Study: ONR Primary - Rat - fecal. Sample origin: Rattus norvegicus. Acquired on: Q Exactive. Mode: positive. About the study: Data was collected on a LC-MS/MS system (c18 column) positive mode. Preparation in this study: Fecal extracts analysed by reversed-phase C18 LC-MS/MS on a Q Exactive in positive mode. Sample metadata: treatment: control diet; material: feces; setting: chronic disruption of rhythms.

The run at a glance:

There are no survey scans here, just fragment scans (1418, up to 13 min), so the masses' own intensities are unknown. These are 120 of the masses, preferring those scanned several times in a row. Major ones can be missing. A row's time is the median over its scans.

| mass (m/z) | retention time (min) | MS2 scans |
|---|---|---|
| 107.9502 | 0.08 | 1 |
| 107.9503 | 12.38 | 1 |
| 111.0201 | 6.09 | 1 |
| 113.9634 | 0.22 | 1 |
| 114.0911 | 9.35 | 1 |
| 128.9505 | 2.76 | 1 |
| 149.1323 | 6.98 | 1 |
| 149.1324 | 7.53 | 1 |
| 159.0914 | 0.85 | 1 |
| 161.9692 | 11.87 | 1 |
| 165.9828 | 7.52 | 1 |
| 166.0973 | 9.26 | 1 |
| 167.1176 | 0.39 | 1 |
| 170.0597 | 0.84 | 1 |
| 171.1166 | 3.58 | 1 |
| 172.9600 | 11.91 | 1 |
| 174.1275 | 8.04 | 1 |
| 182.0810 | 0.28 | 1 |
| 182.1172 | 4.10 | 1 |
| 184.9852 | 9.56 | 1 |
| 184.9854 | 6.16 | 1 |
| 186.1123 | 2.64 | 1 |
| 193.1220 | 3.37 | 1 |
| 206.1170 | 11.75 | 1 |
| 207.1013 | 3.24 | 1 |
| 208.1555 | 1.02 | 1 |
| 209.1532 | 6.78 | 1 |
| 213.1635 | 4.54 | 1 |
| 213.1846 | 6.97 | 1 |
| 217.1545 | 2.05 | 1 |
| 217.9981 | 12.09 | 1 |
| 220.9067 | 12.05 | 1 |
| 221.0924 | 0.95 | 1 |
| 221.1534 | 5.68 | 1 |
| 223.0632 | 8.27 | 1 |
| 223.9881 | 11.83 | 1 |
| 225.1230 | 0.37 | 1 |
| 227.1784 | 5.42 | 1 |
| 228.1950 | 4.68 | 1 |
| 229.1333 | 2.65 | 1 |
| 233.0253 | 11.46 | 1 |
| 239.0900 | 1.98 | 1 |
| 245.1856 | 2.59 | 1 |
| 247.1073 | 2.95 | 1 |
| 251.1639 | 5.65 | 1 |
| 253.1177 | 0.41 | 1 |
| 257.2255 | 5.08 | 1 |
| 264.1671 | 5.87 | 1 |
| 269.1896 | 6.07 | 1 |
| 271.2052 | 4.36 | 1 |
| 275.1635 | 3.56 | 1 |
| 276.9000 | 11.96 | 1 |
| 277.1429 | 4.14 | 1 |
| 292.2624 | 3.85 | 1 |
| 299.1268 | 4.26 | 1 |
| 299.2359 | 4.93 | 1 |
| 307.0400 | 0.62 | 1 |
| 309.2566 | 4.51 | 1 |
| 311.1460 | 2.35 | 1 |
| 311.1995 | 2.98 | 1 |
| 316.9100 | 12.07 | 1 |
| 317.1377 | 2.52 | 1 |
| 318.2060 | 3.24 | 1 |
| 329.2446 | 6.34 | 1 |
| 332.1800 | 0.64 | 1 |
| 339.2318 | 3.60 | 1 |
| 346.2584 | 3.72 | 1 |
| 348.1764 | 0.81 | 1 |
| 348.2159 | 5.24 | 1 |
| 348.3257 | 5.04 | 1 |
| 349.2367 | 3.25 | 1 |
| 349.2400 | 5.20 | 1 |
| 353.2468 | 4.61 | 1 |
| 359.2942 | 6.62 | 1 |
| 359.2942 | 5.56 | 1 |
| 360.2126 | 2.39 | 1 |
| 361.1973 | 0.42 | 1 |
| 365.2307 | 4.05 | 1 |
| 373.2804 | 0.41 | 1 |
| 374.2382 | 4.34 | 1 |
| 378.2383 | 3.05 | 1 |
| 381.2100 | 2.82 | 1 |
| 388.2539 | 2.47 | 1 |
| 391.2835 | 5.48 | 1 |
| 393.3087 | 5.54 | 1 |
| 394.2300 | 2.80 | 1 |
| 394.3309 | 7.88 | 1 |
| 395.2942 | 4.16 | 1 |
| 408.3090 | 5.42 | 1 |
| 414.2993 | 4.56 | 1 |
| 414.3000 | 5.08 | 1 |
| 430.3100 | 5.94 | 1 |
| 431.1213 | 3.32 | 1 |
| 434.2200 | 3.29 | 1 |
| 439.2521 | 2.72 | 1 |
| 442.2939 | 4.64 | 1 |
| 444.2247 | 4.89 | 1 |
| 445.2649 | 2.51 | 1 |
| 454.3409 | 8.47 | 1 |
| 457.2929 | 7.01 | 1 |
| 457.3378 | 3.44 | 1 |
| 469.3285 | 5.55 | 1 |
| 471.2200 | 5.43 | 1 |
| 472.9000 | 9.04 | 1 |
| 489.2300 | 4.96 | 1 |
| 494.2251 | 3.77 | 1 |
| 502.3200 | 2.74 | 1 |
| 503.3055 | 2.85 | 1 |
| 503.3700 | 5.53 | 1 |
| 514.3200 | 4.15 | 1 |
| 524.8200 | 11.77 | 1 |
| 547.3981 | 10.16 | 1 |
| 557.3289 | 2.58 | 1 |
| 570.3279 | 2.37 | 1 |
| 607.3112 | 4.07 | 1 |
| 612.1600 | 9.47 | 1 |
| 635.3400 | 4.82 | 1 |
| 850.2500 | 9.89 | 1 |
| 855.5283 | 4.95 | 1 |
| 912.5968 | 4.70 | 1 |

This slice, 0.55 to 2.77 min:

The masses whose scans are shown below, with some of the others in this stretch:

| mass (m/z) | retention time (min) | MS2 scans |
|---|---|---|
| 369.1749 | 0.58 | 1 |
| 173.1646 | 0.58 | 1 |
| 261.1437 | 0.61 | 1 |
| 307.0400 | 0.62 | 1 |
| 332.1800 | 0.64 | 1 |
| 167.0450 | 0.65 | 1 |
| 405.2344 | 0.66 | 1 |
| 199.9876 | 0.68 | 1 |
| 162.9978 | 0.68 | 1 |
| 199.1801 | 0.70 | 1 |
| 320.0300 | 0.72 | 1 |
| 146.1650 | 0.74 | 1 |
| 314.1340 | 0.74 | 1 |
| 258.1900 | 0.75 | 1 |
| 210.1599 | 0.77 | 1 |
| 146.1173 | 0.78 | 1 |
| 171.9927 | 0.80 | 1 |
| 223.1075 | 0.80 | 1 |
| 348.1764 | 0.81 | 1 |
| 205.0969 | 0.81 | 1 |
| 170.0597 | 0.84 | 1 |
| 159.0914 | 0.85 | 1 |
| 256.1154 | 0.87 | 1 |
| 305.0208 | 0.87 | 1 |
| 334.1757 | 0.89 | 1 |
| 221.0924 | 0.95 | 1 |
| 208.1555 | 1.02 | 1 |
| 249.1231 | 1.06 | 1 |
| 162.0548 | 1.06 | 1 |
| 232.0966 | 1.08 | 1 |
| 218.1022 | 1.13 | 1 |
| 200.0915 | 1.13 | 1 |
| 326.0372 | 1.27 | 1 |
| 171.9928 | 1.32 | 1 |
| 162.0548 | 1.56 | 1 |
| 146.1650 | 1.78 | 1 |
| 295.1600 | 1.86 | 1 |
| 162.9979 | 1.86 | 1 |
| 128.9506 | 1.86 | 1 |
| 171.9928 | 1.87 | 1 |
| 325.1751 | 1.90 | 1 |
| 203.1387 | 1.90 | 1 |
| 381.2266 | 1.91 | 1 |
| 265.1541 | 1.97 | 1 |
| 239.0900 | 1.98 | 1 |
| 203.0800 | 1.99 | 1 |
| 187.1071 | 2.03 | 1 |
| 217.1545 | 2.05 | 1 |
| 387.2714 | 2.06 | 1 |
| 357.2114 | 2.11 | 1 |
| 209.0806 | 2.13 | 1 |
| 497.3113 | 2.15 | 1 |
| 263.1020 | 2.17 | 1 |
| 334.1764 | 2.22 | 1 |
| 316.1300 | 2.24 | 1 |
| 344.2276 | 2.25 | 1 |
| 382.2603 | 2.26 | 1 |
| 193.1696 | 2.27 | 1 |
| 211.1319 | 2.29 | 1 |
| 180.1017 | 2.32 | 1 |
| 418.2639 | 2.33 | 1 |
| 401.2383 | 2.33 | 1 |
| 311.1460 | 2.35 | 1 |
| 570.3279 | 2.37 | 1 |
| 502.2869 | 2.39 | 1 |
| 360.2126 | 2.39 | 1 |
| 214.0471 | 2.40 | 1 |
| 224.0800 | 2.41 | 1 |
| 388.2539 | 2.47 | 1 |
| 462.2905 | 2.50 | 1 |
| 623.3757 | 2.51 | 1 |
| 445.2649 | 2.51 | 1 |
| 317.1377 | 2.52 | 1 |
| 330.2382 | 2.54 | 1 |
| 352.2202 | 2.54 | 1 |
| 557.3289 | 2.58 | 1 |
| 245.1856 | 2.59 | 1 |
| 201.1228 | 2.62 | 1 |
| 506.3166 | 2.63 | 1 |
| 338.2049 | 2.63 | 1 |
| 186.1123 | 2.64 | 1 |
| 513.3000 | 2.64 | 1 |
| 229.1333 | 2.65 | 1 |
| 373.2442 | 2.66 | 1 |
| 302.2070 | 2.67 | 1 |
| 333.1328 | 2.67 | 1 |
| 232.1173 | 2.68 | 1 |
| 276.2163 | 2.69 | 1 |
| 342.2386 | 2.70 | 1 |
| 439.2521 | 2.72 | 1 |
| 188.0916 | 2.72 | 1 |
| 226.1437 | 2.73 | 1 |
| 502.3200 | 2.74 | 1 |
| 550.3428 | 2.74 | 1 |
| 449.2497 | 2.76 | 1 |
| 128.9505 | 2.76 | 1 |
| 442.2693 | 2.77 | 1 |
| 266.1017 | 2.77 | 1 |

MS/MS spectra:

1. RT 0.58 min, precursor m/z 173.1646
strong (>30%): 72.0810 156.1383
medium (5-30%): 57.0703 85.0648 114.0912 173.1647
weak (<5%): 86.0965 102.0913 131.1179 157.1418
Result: C9H21N2O+; most likely C9H20N2O as [M+H]+. No structure assigned. Confidence 0.99. Class: Carboximidic acids and derivatives.
Fragment ions: m/z 57.0703 C4H9+; m/z 72.0810 C4H10N+; m/z 85.0648 C5H9O+ (loss of C4H12N2); m/z 114.0912 C6H12NO+ (loss of C3H9N); m/z 156.1383 C9H18NO+ (loss of NH3); m/z 173.1647 C9H21N2O+ (precursor)

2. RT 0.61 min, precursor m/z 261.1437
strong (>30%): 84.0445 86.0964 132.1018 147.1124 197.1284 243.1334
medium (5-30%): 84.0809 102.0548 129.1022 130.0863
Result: C11H21N2O5+; most likely C11H20N2O5 as [M+H]+. No structure assigned. Confidence 0.97. Class: Carboxylic acids and derivatives.
Fragment ions: m/z 84.0445 C4H6NO+; m/z 84.0809 C5H10N+; m/z 86.0964 C5H12N+; m/z 102.0548 C4H8NO2+; m/z 129.1022 C6H13N2O+; m/z 130.0863 C6H12NO2+; m/z 132.1018 C6H14NO2+; m/z 147.1124 C6H15N2O2+; m/z 197.1284 C10H17N2O2+ (loss of CH2O2 + H2O); m/z 243.1334 C11H19N2O4+ (loss of H2O)
Ranked candidates for C11H20N2O5 [M+H]+: Glu-Leu, CC(C)CC(NC(=O)C(N)CCC(=O)O)C(=O)O, p=0.19; glutamylisoleucine, CCC(C)C(NC(=O)C(N)CCC(=O)O)C(=O)O, p=0.10; not listed, p=0.71

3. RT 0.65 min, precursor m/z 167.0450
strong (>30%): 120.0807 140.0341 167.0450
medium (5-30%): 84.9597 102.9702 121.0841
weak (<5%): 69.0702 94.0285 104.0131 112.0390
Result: C7H7N2O3+; most likely C7H6N2O3 as [M+H]+. No structure assigned. Confidence 0.99. Class: Pyridines and derivatives.
Fragment ions: m/z 140.0341 C6H6NO3+ (loss of HCN); m/z 167.0450 C7H7N2O3+ (precursor)

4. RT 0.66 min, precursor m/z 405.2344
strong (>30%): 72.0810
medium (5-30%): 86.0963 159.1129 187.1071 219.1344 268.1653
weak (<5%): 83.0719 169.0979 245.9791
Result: C17H33N4O7+; most likely C17H32N4O7 as [M+H]+. No structure assigned. Confidence 0.99. Class: Polypeptides.
Fragment ions: m/z 72.0810 C4H10N+; m/z 86.0963 C5H12N+; m/z 159.1129 C7H15N2O2+; m/z 169.0979 C8H13N2O2+; m/z 187.1071 C8H15N2O3+; m/z 219.1344 C9H19N2O4+; m/z 268.1653 C13H22N3O3+
Ranked candidates for C17H32N4O7 [M+H]+: CC(C)C(N)C(=O)NC(CO)C(=O)NC(C(=O)NC(C(=O)O)C(C)O)C(C)C (in silico), p=0.14; not listed, p=0.86

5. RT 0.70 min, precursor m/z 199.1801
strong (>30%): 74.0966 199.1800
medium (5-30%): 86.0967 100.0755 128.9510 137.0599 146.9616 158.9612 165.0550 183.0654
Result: C11H23N2O+; most likely C11H22N2O as [M+H]+. No structure assigned. Confidence 0.93. Class: Organic carbonic acids and derivatives.
Fragment ions: m/z 74.0966 C4H12N+; m/z 86.0967 C5H12N+; m/z 100.0755 C5H10NO+ (loss of C6H13N); m/z 199.1800 C11H23N2O+ (precursor)
Ranked candidates for C11H22N2O [M+H]+: 3-cyclohexyl-1,1-diethylurea, CCN(CC)C(=O)NC1CCCCC1, p=0.17; not listed, p=0.83

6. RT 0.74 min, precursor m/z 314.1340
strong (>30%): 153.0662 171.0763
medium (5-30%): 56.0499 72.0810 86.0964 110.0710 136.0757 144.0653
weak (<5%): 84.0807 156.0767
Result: Candidate ion formulas, none certain: C13H20N3O6+, score 0.81. Top candidate: [M+H]+ of C13H19N3O6. Assuming C13H20N3O6+: peaks explained: 171.0763 C7H11N2O3+, 156.0767 C6H10N3O2+, 153.0662 C7H9N2O2+, 144.0653 C6H10NO3+, 136.0757 C8H10NO+, 110.0710 C5H8N3+, 86.0964 C5H12N+, 84.0807 C5H10N+, 72.0810 C4H10N+, 56.0499 C3H6N+.

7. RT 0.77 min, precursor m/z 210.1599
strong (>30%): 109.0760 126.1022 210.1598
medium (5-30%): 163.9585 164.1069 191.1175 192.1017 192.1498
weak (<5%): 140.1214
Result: C11H20N3O+; most likely C11H19N3O as [M+H]+. No structure assigned. Confidence 0.99. Class: Fatty Acyls.
Fragment ions: m/z 109.0760 C6H9N2+; m/z 126.1022 C6H12N3+ (loss of C5H8O); m/z 164.1069 C10H14NO+ (loss of CH6N2); m/z 192.1498 C11H18N3+ (loss of H2O); m/z 210.1598 C11H20N3O+ (precursor)

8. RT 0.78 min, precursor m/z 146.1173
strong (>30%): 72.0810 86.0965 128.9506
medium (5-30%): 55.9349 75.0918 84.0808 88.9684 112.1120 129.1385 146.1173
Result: The ion is C7H16NO2+. Confidence 1.00.
Fragment ions: m/z 72.0810 C4H10N+ (loss of C3H6O2); m/z 84.0808 C5H10N+ (loss of C2H6O2); m/z 86.0965 C5H12N+ (loss of C2H4O2); m/z 146.1173 C7H16NO2+ (precursor)

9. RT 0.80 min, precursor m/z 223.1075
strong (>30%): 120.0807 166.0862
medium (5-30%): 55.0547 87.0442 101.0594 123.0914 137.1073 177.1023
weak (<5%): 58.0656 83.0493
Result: Formula C11H14N2O3, ion [M+H]+. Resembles Glycyl-L-phenylalanine (NCC(=O)NC(Cc1ccccc1)C(=O)O) but not peak for peak; possibly an isomer. Compound class: Organic acids and derivatives > Carboxylic acids and derivatives.
Fragment ions: m/z 58.0656 C3H8N+; m/z 120.0807 C8H10N+; m/z 166.0862 C9H12NO2+ (loss of C2H3NO); m/z 177.1023 C10H13N2O+ (loss of CH2O2)

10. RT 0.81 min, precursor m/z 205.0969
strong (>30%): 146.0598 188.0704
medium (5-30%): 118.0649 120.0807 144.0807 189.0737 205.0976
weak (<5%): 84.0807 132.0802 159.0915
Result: Level 2: Tryptophan | C11H12N2O2 | [M+H]+ | NC(Cc1c[nH]c2ccccc12)C(=O)O The spectrum does not separate it from O=C(O)CNCc1c[nH]c2ccccc12. Compound class: Organoheterocyclic compounds / Indoles and derivatives.
Fragment ions: m/z 118.0649 C8H8N+ (loss of C3H5NO2); m/z 132.0802 C9H10N+ (loss of C2H3NO2); m/z 144.0807 C10H10N+ (loss of CH3NO2); m/z 146.0598 C9H8NO+ (loss of C2H5NO); m/z 159.0915 C10H11N2+ (loss of CH2O2); m/z 188.0704 C11H10NO2+ (loss of NH3); m/z 205.0976 C11H13N2O2+ (precursor)

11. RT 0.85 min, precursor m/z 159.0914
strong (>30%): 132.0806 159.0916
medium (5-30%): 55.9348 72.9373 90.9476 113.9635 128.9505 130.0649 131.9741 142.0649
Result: The ion is C10H11N2+. Confidence 0.96.
Fragment ions: m/z 130.0649 C9H8N+ (loss of CH3N); m/z 132.0806 C9H10N+ (loss of HCN); m/z 142.0649 C10H8N+ (loss of NH3); m/z 159.0916 C10H11N2+ (precursor)

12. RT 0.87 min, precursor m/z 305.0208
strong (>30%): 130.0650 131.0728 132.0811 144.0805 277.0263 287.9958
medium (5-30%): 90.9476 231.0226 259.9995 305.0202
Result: Mass differences fit NH3 to 287.9958, CO to 277.0263, CH3NO to 259.9995. Fragments with one fitting formula: 130.0650 C9H8N+. Often a marker: 130.0650 (indole methylene); isomers are possible.

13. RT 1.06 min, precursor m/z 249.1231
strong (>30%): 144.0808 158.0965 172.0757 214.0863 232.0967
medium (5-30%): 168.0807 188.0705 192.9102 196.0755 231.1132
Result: C13H17N2O3+; most likely C13H16N2O3 as [M+H]+. No structure assigned. Confidence 0.80.
Fragment ions: m/z 144.0808 C10H10N+; m/z 158.0965 C11H12N+ (loss of C2H5NO3); m/z 168.0807 C12H10N+; m/z 172.0757 C11H10NO+ (loss of C2H7NO2); m/z 188.0705 C11H10NO2+ (loss of C2H7NO); m/z 196.0755 C13H10NO+ (loss of 2 H2O + NH3); m/z 214.0863 C13H12NO2+ (loss of H2O + NH3); m/z 231.1132 C13H15N2O2+ (loss of H2O); m/z 232.0967 C13H14NO3+ (loss of NH3)
Ranked candidates for C13H16N2O3 [M+H]+: 2-amino-3-[2-(2-hydroxyethyl)-1H-indol-3-yl]propanoic acid, NC(Cc1c(CCO)[nH]c2ccccc12)C(=O)O, p=0.19; NC(CC12OCCC1Nc1ccccc12)C(=O)O, p=0.03; NC(CC12CCOC1Nc1ccccc12)C(=O)O, p=0.03; not listed, p=0.75

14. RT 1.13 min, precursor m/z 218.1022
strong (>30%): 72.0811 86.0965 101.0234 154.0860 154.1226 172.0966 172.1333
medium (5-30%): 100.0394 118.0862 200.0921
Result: Tentatively 2-(3-carboxypropanoylamino)-3-methylbutanoic acid, CC(C)C(NC(=O)CCC(=O)O)C(=O)O (C9H15NO5, [M+H]+). Confidence 0.65. Class: Carboxylic acids and derivatives.
Fragment ions: m/z 72.0811 C4H10N+; m/z 86.0965 C5H12N+; m/z 100.0394 C4H6NO2+; m/z 101.0234 C4H5O3+; m/z 118.0862 C5H12NO2+; m/z 154.0860 C8H12NO2+ (loss of CH2O2 + H2O); m/z 172.0966 C8H14NO3+ (loss of CH2O2); m/z 200.0921 C9H14NO4+ (loss of H2O)
Ranked candidates for C9H15NO5 [M+H]+: 2-(3-carboxypropanoylamino)-3-methylbutanoic acid, CC(C)C(NC(=O)CCC(=O)O)C(=O)O, p=0.65; N-(3-carboxypropanoyl)-norvaline, CCCC(NC(=O)CCC(=O)O)C(=O)O, p=0.04; not listed, p=0.31

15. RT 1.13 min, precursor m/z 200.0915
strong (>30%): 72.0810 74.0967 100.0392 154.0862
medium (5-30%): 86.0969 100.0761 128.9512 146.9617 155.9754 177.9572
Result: Appears at about the same time as scan 14, and the two masses fit one molecule, C9H15NO5, as [M+H]+ there and [M+H-H2O]+ here. So this ion is probably C9H14NO4+.
Fragment ions: m/z 72.0810 C4H10N+; m/z 86.0969 C5H12N+; m/z 100.0392 C4H6NO2+; m/z 100.0761 C5H10NO+; m/z 154.0862 C8H12NO2+ (loss of CH2O2)
Ranked candidates: 2-(3-carboxypropanoylamino)-3-methylbutanoic acid, CC(C)C(NC(=O)CCC(=O)O)C(=O)O as [M+H-H2O]+, p=0.41; 2-(2,5-dihydroxypyrrol-1-yl)-3-methylbutanoic acid, CC(C)C(C(=O)O)n1c(O)ccc1O as [M+H]+, p=0.03; not listed, p=0.56

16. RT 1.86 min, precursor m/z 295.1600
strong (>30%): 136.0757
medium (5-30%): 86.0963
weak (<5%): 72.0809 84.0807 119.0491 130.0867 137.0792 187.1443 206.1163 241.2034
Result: Fragments with one fitting formula: 136.0757 C8H10NO+, 86.0963 C5H12N+. Often a marker: 136.0757 (tyrosine immonium); isomers are possible. Candidate ion formulas, none certain: C10H23N4O6+, score 0.10.

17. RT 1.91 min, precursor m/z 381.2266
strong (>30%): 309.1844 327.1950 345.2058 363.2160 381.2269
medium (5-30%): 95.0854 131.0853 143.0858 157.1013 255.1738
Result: C21H33O6+; most likely C21H32O6 as [M+H]+. No structure assigned. Confidence 0.86.
Fragment ions: m/z 95.0854 C7H11+; m/z 131.0853 C10H11+; m/z 143.0858 C11H11+; m/z 157.1013 C12H13+; m/z 255.1738 C18H23O+; m/z 309.1844 C21H25O2+; m/z 327.1950 C21H27O3+ (loss of 3 H2O); m/z 345.2058 C21H29O4+ (loss of 2 H2O); m/z 363.2160 C21H31O5+ (loss of H2O); m/z 381.2269 C21H33O6+ (precursor)

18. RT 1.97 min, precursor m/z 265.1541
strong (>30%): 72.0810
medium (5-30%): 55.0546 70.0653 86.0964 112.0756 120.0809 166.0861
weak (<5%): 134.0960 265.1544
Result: Neutral formula C14H20N2O3 ([M+H]+); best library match Valylphenylalanine, SMILES CC(C)C(N)C(=O)NC(Cc1ccccc1)C(=O)O. Isomers are not excluded. Belongs to Organic acids and derivatives / Carboxylic acids and derivatives.
Fragment ions: m/z 55.0546 C4H7+; m/z 70.0653 C4H8N+; m/z 72.0810 C4H10N+ valine immonium; m/z 86.0964 C5H12N+; m/z 120.0809 C8H10N+ phenylalanine immonium; m/z 166.0861 C9H12NO2+ (loss of C5H9NO); m/z 265.1544 C14H21N2O3+ (precursor)

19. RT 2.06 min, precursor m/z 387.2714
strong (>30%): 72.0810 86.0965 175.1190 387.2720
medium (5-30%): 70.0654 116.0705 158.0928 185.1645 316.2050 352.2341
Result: Tentatively VIR, CCC(C)C(NC(=O)C(N)C(C)C)C(=O)NC(CCCN=C(N)N)C(=O)O or a related isomer (C17H34N6O4, [M+H]+). Confidence 0.52. Class: Polypeptides.
Fragment ions: m/z 70.0654 C4H8N+; m/z 72.0810 C4H10N+; m/z 86.0965 C5H12N+; m/z 116.0705 C5H10NO2+; m/z 158.0928 C6H12N3O2+; m/z 175.1190 C6H15N4O2+; m/z 185.1645 C10H21N2O+; m/z 352.2341 C17H30N5O3+ (loss of H2O + NH3); m/z 387.2720 C17H35N6O4+ (precursor)
Ranked candidates for C17H34N6O4 [M+H]+: VIR, CCC(C)C(NC(=O)C(N)C(C)C)C(=O)NC(CCCN=C(N)N)C(=O)O, p=0.18; valylleucylarginine, CC(C)CC(NC(=O)C(N)C(C)C)C(=O)NC(CCCN=C(N)N)C(=O)O, p=0.10; not listed, p=0.72

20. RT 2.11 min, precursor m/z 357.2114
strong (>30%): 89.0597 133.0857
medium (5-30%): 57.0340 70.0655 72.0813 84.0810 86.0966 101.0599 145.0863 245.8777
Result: Fragments with one fitting formula: 145.0863 C7H13O3+, 133.0857 C6H13O3+, 101.0599 C5H9O2+, 89.0597 C4H9O2+, 86.0966 C5H12N+, 84.0810 C5H10N+, 72.0813 C4H10N+, 70.0655 C4H8N+, 57.0340 C3H5O+. Often a marker: 133.0857 (polyethylene glycol unit), 89.0597 (polyethylene glycol unit), 86.0966 (leucine or isoleucine immonium); isomers are possible.

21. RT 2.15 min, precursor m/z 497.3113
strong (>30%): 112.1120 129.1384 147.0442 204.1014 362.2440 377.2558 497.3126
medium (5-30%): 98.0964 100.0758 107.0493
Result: C28H41N4O4+; most likely C28H40N4O4 as [M+H]+. No structure assigned. Confidence 0.91.
Fragment ions: m/z 98.0964 C6H12N+; m/z 100.0758 C5H10NO+; m/z 107.0493 C7H7O+; m/z 112.1120 C7H14N+; m/z 129.1384 C7H17N2+; m/z 147.0442 C9H7O2+; m/z 204.1014 C12H14NO2+; m/z 362.2440 C20H32N3O3+; m/z 497.3126 C28H41N4O4+ (precursor)
Ranked candidates for C28H40N4O4 [M+H]+: O=C1CC(c2ccc(O)cc2)NCCCNCCCCN(C(=O)CCc2ccc(O)cc2)CCCN1 (in silico), p=0.20; not listed, p=0.80

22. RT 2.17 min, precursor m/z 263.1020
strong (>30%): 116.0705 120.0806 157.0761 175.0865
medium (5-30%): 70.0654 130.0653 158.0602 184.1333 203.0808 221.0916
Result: The ion is C13H15N2O4+. Confidence 0.92.
Fragment ions: m/z 70.0654 C4H8N+; m/z 116.0705 C5H10NO2+; m/z 120.0806 C8H10N+; m/z 130.0653 C9H8N+; m/z 157.0761 C10H9N2+; m/z 158.0602 C10H8NO+; m/z 175.0865 C10H11N2O+ (loss of C3H4O3); m/z 203.0808 C11H11N2O2+ (loss of C2H4O2); m/z 221.0916 C11H13N2O3+ (loss of C2H2O)
Ranked candidates for C13H14N2O4 [M+H]+: CC(=O)N1C(C(=O)O)CC2(O)c3ccccc3NC12, p=0.16; not listed, p=0.84

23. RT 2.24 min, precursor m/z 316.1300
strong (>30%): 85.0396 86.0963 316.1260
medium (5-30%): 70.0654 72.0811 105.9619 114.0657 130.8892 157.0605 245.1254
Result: Fragments with one fitting formula: 157.0605 C6H9N2O3+, 114.0657 C4H8N3O+, 86.0963 C5H12N+, 85.0396 C3H5N2O+, 72.0811 C4H10N+, 70.0654 C4H8N+. Often a marker: 86.0963 (leucine or isoleucine immonium), 70.0654 (proline immonium); isomers are possible.

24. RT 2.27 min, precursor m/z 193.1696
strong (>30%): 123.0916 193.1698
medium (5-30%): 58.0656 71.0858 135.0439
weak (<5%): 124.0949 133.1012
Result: Ion formula probably C12H21N2+. Confidence 0.88.
Fragment ions: m/z 58.0656 C3H8N+; m/z 71.0858 C5H11+; m/z 123.0916 C7H11N2+ (loss of C5H10); m/z 193.1698 C12H21N2+ (precursor)

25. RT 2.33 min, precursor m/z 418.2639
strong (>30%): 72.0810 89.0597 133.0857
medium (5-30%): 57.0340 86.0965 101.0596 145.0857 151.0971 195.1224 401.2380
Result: The ion is C17H40NO10+. Confidence 0.99.
Fragment ions: m/z 57.0340 C3H5O+; m/z 89.0597 C4H9O2+; m/z 101.0596 C5H9O2+; m/z 133.0857 C6H13O3+; m/z 145.0857 C7H13O3+; m/z 151.0971 C6H15O4+; m/z 195.1224 C8H19O5+; m/z 401.2380 C17H37O10+ (loss of NH3)

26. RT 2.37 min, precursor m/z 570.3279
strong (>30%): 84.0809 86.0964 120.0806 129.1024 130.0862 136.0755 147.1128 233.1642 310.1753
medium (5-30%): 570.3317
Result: C30H44N5O6+; most likely C30H43N5O6 as [M+H]+. No structure assigned. Confidence 0.99. Class: Polypeptides.
Fragment ions: m/z 84.0809 C5H10N+; m/z 86.0964 C5H12N+; m/z 120.0806 C8H10N+; m/z 129.1024 C6H13N2O+; m/z 130.0862 C6H12NO2+; m/z 136.0755 C8H10NO+; m/z 147.1128 C6H15N2O2+; m/z 233.1642 C14H21N2O+; m/z 310.1753 C15H24N3O4+; m/z 570.3317 C30H44N5O6+ (precursor)
Ranked candidates for C30H43N5O6 [M+H]+: CCC(C)C(NC(=O)C(N)Cc1ccccc1)C(=O)NC(Cc1ccc(O)cc1)C(=O)NC(CCCCN)C(=O)O (in silico), p=0.07; CC(C)CC(NC(=O)C(N)Cc1ccccc1)C(=O)NC(Cc1ccc(O)cc1)C(=O)NC(CCCCN)C(=O)O (in silico), p=0.05; not listed, p=0.88

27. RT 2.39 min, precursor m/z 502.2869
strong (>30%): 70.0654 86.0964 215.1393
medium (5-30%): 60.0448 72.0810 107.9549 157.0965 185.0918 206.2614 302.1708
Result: C22H40N5O8+; most likely C22H39N5O8 as [M+H]+. No structure assigned. Confidence 0.76. Class: Polypeptides.
Fragment ions: m/z 60.0448 C2H6NO+; m/z 70.0654 C4H8N+; m/z 72.0810 C4H10N+; m/z 86.0964 C5H12N+; m/z 157.0965 C7H13N2O2+; m/z 185.0918 C8H13N2O3+; m/z 215.1393 C10H19N2O3+; m/z 302.1708 C13H24N3O5+

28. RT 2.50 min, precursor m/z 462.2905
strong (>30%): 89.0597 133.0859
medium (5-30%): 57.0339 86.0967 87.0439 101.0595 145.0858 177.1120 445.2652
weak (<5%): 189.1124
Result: C19H44NO11+; most likely C19H40O11 as [M+NH4]+. No structure assigned. Confidence 0.97. Class: Glycerolipids.
Fragment ions: m/z 57.0339 C3H5O+; m/z 87.0439 C4H7O2+; m/z 89.0597 C4H9O2+; m/z 101.0595 C5H9O2+; m/z 133.0859 C6H13O3+; m/z 145.0858 C7H13O3+; m/z 177.1120 C8H17O4+; m/z 189.1124 C9H17O4+; m/z 445.2652 C19H41O11+ (loss of NH3)
Ranked candidates for C19H40O11 [M+NH4]+: OCCOCCOCCOCCOCC(O)COCCOCCOCCOCCO (in silico), p=0.06; OCCOCCOCCOCCOCCOCC(O)COCCOCCOCCO (in silico), p=0.05; not listed, p=0.89

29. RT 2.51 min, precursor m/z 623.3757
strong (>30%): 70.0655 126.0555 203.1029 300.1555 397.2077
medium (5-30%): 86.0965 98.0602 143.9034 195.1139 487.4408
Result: C30H51N6O8+; most likely C30H50N6O8 as [M+H]+. No structure assigned. Confidence 0.95. Class: Polypeptides.
Fragment ions: m/z 70.0655 C4H8N+; m/z 86.0965 C5H12N+; m/z 98.0602 C5H8NO+; m/z 126.0555 C6H8NO2+; m/z 300.1555 C13H22N3O5+; m/z 397.2077 C18H29N4O6+

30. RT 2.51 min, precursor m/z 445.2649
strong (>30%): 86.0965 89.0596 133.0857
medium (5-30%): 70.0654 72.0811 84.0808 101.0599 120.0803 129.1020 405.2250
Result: Elutes with scan 28, and the two masses fit one molecule, C19H40O11, as [M+NH4]+ there and [M+H]+ here. Without that clue: Fragments with one fitting formula: 133.0857 C6H13O3+, 120.0803 C8H10N+, 101.0599 C5H9O2+, 89.0596 C4H9O2+, 86.0965 C5H12N+, 84.0808 C5H10N+, 72.0811 C4H10N+, 70.0654 C4H8N+. Often a marker: 133.0857 (polyethylene glycol unit), 89.0596 (polyethylene glycol unit), 86.0965 (leucine or isoleucine immonium); isomers are possible. Candidate ion formulas, none certain: C20H37N4O7+, score 0.14.

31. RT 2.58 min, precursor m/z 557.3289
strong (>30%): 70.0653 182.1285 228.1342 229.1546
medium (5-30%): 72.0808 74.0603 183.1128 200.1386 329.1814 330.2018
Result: C25H45N6O8+; most likely C25H44N6O8 as [M+H]+. No structure assigned. Confidence 0.98.
Fragment ions: m/z 70.0653 C4H8N+; m/z 72.0808 C4H10N+; m/z 74.0603 C3H8NO+; m/z 182.1285 C9H16N3O+; m/z 183.1128 C9H15N2O2+; m/z 200.1386 C9H18N3O2+; m/z 228.1342 C10H18N3O3+; m/z 229.1546 C11H21N2O3+; m/z 329.1814 C14H25N4O5+; m/z 330.2018 C15H28N3O5+

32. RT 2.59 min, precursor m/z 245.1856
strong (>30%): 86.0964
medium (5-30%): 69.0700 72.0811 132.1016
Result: Putatively H-Leu-Ile-OH (C12H24N2O3, [M+H]+): CCC(C)C(NC(=O)C(N)CC(C)C)C(=O)O The spectrum does not separate it from Leucylleucine (CC(C)CC(N)C(=O)NC(CC(C)C)C(=O)O). (Carboxylic acids and derivatives).
Fragment ions: m/z 69.0700 C5H9+; m/z 72.0811 C4H10N+; m/z 86.0964 C5H12N+; m/z 132.1016 C6H14NO2+

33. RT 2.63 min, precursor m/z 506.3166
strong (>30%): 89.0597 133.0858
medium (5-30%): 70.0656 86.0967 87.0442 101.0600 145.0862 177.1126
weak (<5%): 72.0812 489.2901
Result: C21H48NO12+; most likely C21H44O12 as [M+NH4]+. No structure assigned. Confidence 0.97.
Fragment ions: m/z 87.0442 C4H7O2+; m/z 89.0597 C4H9O2+; m/z 101.0600 C5H9O2+; m/z 133.0858 C6H13O3+; m/z 145.0862 C7H13O3+; m/z 177.1126 C8H17O4+; m/z 489.2901 C21H45O12+ (loss of NH3)
Ranked candidates for C21H44O12 [M+NH4]+: OCCOCCOCCOCCOCCOCC(O)COCCOCCOCCOCCO (in silico), p=0.06; OCCOCCOCCOCCOCCOCCOCC(O)COCCOCCOCCO (in silico), p=0.06; not listed, p=0.88

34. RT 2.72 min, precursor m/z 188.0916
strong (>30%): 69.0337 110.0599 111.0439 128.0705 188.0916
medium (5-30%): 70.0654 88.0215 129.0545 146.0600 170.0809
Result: The ion is C8H14NO4+. Confidence 1.00.
Fragment ions: m/z 69.0337 C4H5O+; m/z 70.0654 C4H8N+; m/z 110.0599 C6H8NO+ (loss of C2H6O3); m/z 111.0439 C6H7O2+ (loss of C2H7NO2); m/z 128.0705 C6H10NO2+ (loss of C2H4O2); m/z 129.0545 C6H9O3+ (loss of C2H5NO); m/z 170.0809 C8H12NO3+ (loss of H2O); m/z 188.0916 C8H14NO4+ (precursor)

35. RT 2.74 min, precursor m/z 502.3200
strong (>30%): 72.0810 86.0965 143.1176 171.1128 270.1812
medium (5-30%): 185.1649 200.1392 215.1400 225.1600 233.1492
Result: C23H44N5O7+; most likely C23H43N5O7 as [M+H]+. No structure assigned. Confidence 0.97. Class: Carboxylic acids and derivatives.
Fragment ions: m/z 72.0810 C4H10N+; m/z 86.0965 C5H12N+; m/z 143.1176 C7H15N2O+; m/z 171.1128 C8H15N2O2+; m/z 185.1649 C10H21N2O+; m/z 200.1392 C9H18N3O2+; m/z 225.1600 C12H21N2O2+; m/z 233.1492 C10H21N2O4+; m/z 270.1812 C13H24N3O3+

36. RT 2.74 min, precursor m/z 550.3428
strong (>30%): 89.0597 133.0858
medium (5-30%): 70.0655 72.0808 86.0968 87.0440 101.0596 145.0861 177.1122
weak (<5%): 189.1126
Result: Ion formula probably C23H52NO13+. Confidence 0.68.
Fragment ions: m/z 87.0440 C4H7O2+; m/z 89.0597 C4H9O2+; m/z 101.0596 C5H9O2+; m/z 133.0858 C6H13O3+; m/z 145.0861 C7H13O3+; m/z 177.1122 C8H17O4+; m/z 189.1126 C9H17O4+
Ranked candidates for C23H48O13 [M+NH4]+: OCCOCCOCCOCCOCCOCC(O)COCCOCCOCCOCCOCCO (in silico), p=0.05; OCCOCCOCCOCCOCCOCCOCCOCCOCCOCCOCC(O)CO (in silico), p=0.04; OCCOCCOCCOCCOCCOCCOCC(O)COCCOCCOCCOCCO (in silico), p=0.03; not listed, p=0.88

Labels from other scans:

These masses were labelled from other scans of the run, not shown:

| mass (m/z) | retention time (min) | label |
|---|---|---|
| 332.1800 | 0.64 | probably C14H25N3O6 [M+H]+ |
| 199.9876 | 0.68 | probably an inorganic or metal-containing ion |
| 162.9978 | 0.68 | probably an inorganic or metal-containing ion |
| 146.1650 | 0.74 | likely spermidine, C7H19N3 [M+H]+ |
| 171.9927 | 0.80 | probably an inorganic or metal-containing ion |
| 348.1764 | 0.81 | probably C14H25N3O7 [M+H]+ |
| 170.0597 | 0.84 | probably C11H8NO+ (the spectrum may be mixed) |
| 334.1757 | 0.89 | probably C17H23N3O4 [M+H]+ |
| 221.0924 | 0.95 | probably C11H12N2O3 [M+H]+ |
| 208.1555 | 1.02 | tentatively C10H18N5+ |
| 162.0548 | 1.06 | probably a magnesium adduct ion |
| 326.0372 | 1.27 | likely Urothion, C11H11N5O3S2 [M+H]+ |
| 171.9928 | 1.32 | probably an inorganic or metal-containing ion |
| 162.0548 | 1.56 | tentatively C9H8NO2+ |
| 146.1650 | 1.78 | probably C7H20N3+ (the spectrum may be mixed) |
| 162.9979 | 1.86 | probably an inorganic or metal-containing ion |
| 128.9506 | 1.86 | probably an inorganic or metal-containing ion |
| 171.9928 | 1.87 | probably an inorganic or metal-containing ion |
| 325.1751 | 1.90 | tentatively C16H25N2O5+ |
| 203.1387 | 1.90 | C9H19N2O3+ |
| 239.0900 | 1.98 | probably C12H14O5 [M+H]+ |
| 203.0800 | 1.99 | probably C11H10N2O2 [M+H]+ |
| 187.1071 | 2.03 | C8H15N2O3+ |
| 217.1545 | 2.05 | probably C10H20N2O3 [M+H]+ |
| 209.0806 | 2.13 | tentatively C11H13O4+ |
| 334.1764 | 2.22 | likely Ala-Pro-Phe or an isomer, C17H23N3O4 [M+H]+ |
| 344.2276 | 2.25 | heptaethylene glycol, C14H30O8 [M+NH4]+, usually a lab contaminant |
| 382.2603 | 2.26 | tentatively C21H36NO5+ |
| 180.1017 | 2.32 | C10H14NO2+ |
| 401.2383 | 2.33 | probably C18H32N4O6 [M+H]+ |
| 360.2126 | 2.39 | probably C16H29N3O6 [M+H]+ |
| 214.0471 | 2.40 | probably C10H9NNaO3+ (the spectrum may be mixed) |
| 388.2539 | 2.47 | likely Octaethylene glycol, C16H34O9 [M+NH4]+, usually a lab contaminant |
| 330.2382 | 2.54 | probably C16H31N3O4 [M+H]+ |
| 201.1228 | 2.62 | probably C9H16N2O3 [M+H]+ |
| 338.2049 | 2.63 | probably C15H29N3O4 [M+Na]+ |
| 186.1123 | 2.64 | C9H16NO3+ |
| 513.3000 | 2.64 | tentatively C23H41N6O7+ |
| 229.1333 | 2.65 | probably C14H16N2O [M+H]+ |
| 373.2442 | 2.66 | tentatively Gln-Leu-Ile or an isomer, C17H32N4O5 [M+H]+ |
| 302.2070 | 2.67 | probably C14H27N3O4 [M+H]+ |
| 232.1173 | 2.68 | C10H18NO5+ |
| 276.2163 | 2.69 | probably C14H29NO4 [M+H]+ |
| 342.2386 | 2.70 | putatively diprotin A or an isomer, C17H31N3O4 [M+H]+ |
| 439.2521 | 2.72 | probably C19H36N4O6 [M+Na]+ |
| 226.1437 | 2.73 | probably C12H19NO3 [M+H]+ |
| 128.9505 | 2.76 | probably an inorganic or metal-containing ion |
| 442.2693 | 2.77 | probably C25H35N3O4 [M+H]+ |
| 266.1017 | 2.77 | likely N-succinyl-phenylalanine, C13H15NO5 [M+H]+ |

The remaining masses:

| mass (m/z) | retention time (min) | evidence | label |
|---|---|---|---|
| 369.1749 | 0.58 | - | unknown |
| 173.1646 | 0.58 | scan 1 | probably C9H20N2O [M+H]+ |
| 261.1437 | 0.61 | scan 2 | probably C11H20N2O5 [M+H]+ |
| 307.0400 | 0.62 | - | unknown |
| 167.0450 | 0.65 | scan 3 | probably C7H6N2O3 [M+H]+ |
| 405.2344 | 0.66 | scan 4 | probably C17H32N4O7 [M+H]+ |
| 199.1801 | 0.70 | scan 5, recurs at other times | probably C11H22N2O [M+H]+ (perhaps background, or a peak's tail) |
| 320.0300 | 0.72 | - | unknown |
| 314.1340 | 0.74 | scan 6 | unknown |
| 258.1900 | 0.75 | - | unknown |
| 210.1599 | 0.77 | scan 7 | probably C11H19N3O [M+H]+ |
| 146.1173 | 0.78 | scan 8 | C7H16NO2+ |
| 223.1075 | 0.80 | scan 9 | tentatively Glycyl-L-phenylalanine or an isomer, C11H14N2O3 [M+H]+ |
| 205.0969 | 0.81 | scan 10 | putatively Tryptophan or an isomer, C11H12N2O2 [M+H]+ |
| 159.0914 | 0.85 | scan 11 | C10H11N2+ |
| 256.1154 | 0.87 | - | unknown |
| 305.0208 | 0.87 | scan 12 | unknown |
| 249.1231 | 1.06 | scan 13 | probably C13H16N2O3 [M+H]+ |
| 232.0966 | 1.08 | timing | probably [M+H-NH3]+ of the molecule that gives 249.1231 (C13H16N2O3) |
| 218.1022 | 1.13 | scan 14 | tentatively 2-(3-carboxypropanoylamino)-3-methylbutanoic acid, C9H15NO5 [M+H]+ |
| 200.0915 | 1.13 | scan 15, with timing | probably [M+H-H2O]+ of the molecule that gives 218.1022 (C9H15NO5) |
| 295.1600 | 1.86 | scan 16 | unknown |
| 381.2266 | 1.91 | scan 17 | probably C21H32O6 [M+H]+ |
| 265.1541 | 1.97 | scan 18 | putatively Valylphenylalanine, C14H20N2O3 [M+H]+ |
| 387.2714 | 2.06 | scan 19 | tentatively VIR or an isomer, C17H34N6O4 [M+H]+ |
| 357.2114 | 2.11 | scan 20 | unknown |
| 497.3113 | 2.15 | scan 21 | probably C28H40N4O4 [M+H]+ |
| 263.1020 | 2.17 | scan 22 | C13H15N2O4+ |
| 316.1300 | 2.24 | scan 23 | unknown |
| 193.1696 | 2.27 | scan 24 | tentatively C12H21N2+ |
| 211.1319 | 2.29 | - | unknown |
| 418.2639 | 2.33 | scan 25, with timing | C17H40NO10+, though it may just be [M+NH4]+ of the molecule that gives 401.2383 (C18H32N4O6) |
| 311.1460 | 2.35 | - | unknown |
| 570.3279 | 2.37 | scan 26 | probably C30H43N5O6 [M+H]+ |
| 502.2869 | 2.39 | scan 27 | probably C22H39N5O8 [M+H]+ |
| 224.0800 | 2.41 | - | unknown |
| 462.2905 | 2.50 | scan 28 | probably C19H40O11 [M+NH4]+ |
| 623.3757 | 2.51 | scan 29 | probably C30H50N6O8 [M+H]+ |
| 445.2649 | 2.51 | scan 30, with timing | probably [M+H]+ of the molecule that gives 462.2905 (C19H40O11) |
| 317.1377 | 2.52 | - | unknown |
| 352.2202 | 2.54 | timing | probably [M+Na]+ of the molecule that gives 330.2382 (C16H31N3O4) |
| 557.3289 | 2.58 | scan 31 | probably C25H44N6O8 [M+H]+ |
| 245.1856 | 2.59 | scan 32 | putatively H-Leu-Ile-OH or an isomer, C12H24N2O3 [M+H]+ |
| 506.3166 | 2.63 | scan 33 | probably C21H44O12 [M+NH4]+ |
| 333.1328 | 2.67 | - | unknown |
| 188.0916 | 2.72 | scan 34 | C8H14NO4+ |
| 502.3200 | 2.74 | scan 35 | probably C23H43N5O7 [M+H]+ |
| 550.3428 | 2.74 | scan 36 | tentatively C23H52NO13+ |
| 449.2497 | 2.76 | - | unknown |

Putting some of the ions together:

- At 1.06 min, 2 masses probably come from one molecule, C13H16N2O3: 249.1231 [M+H]+ and 232.0966 [M+H-NH3]+.
- At 1.13 min, 2 masses probably come from one molecule, tentatively 2-(3-carboxypropanoylamino)-3-methylbutanoic acid (C9H15NO5): 218.1022 [M+H]+ and 200.0915 [M+H-H2O]+.
- At 2.50 min, 2 masses probably come from one molecule, C19H40O11: 462.2905 [M+NH4]+ and 445.2649 [M+H]+.
- At 2.54 min, 2 masses probably come from one molecule, C16H31N3O4: 330.2382 [M+H]+ and 352.2202 [M+Na]+.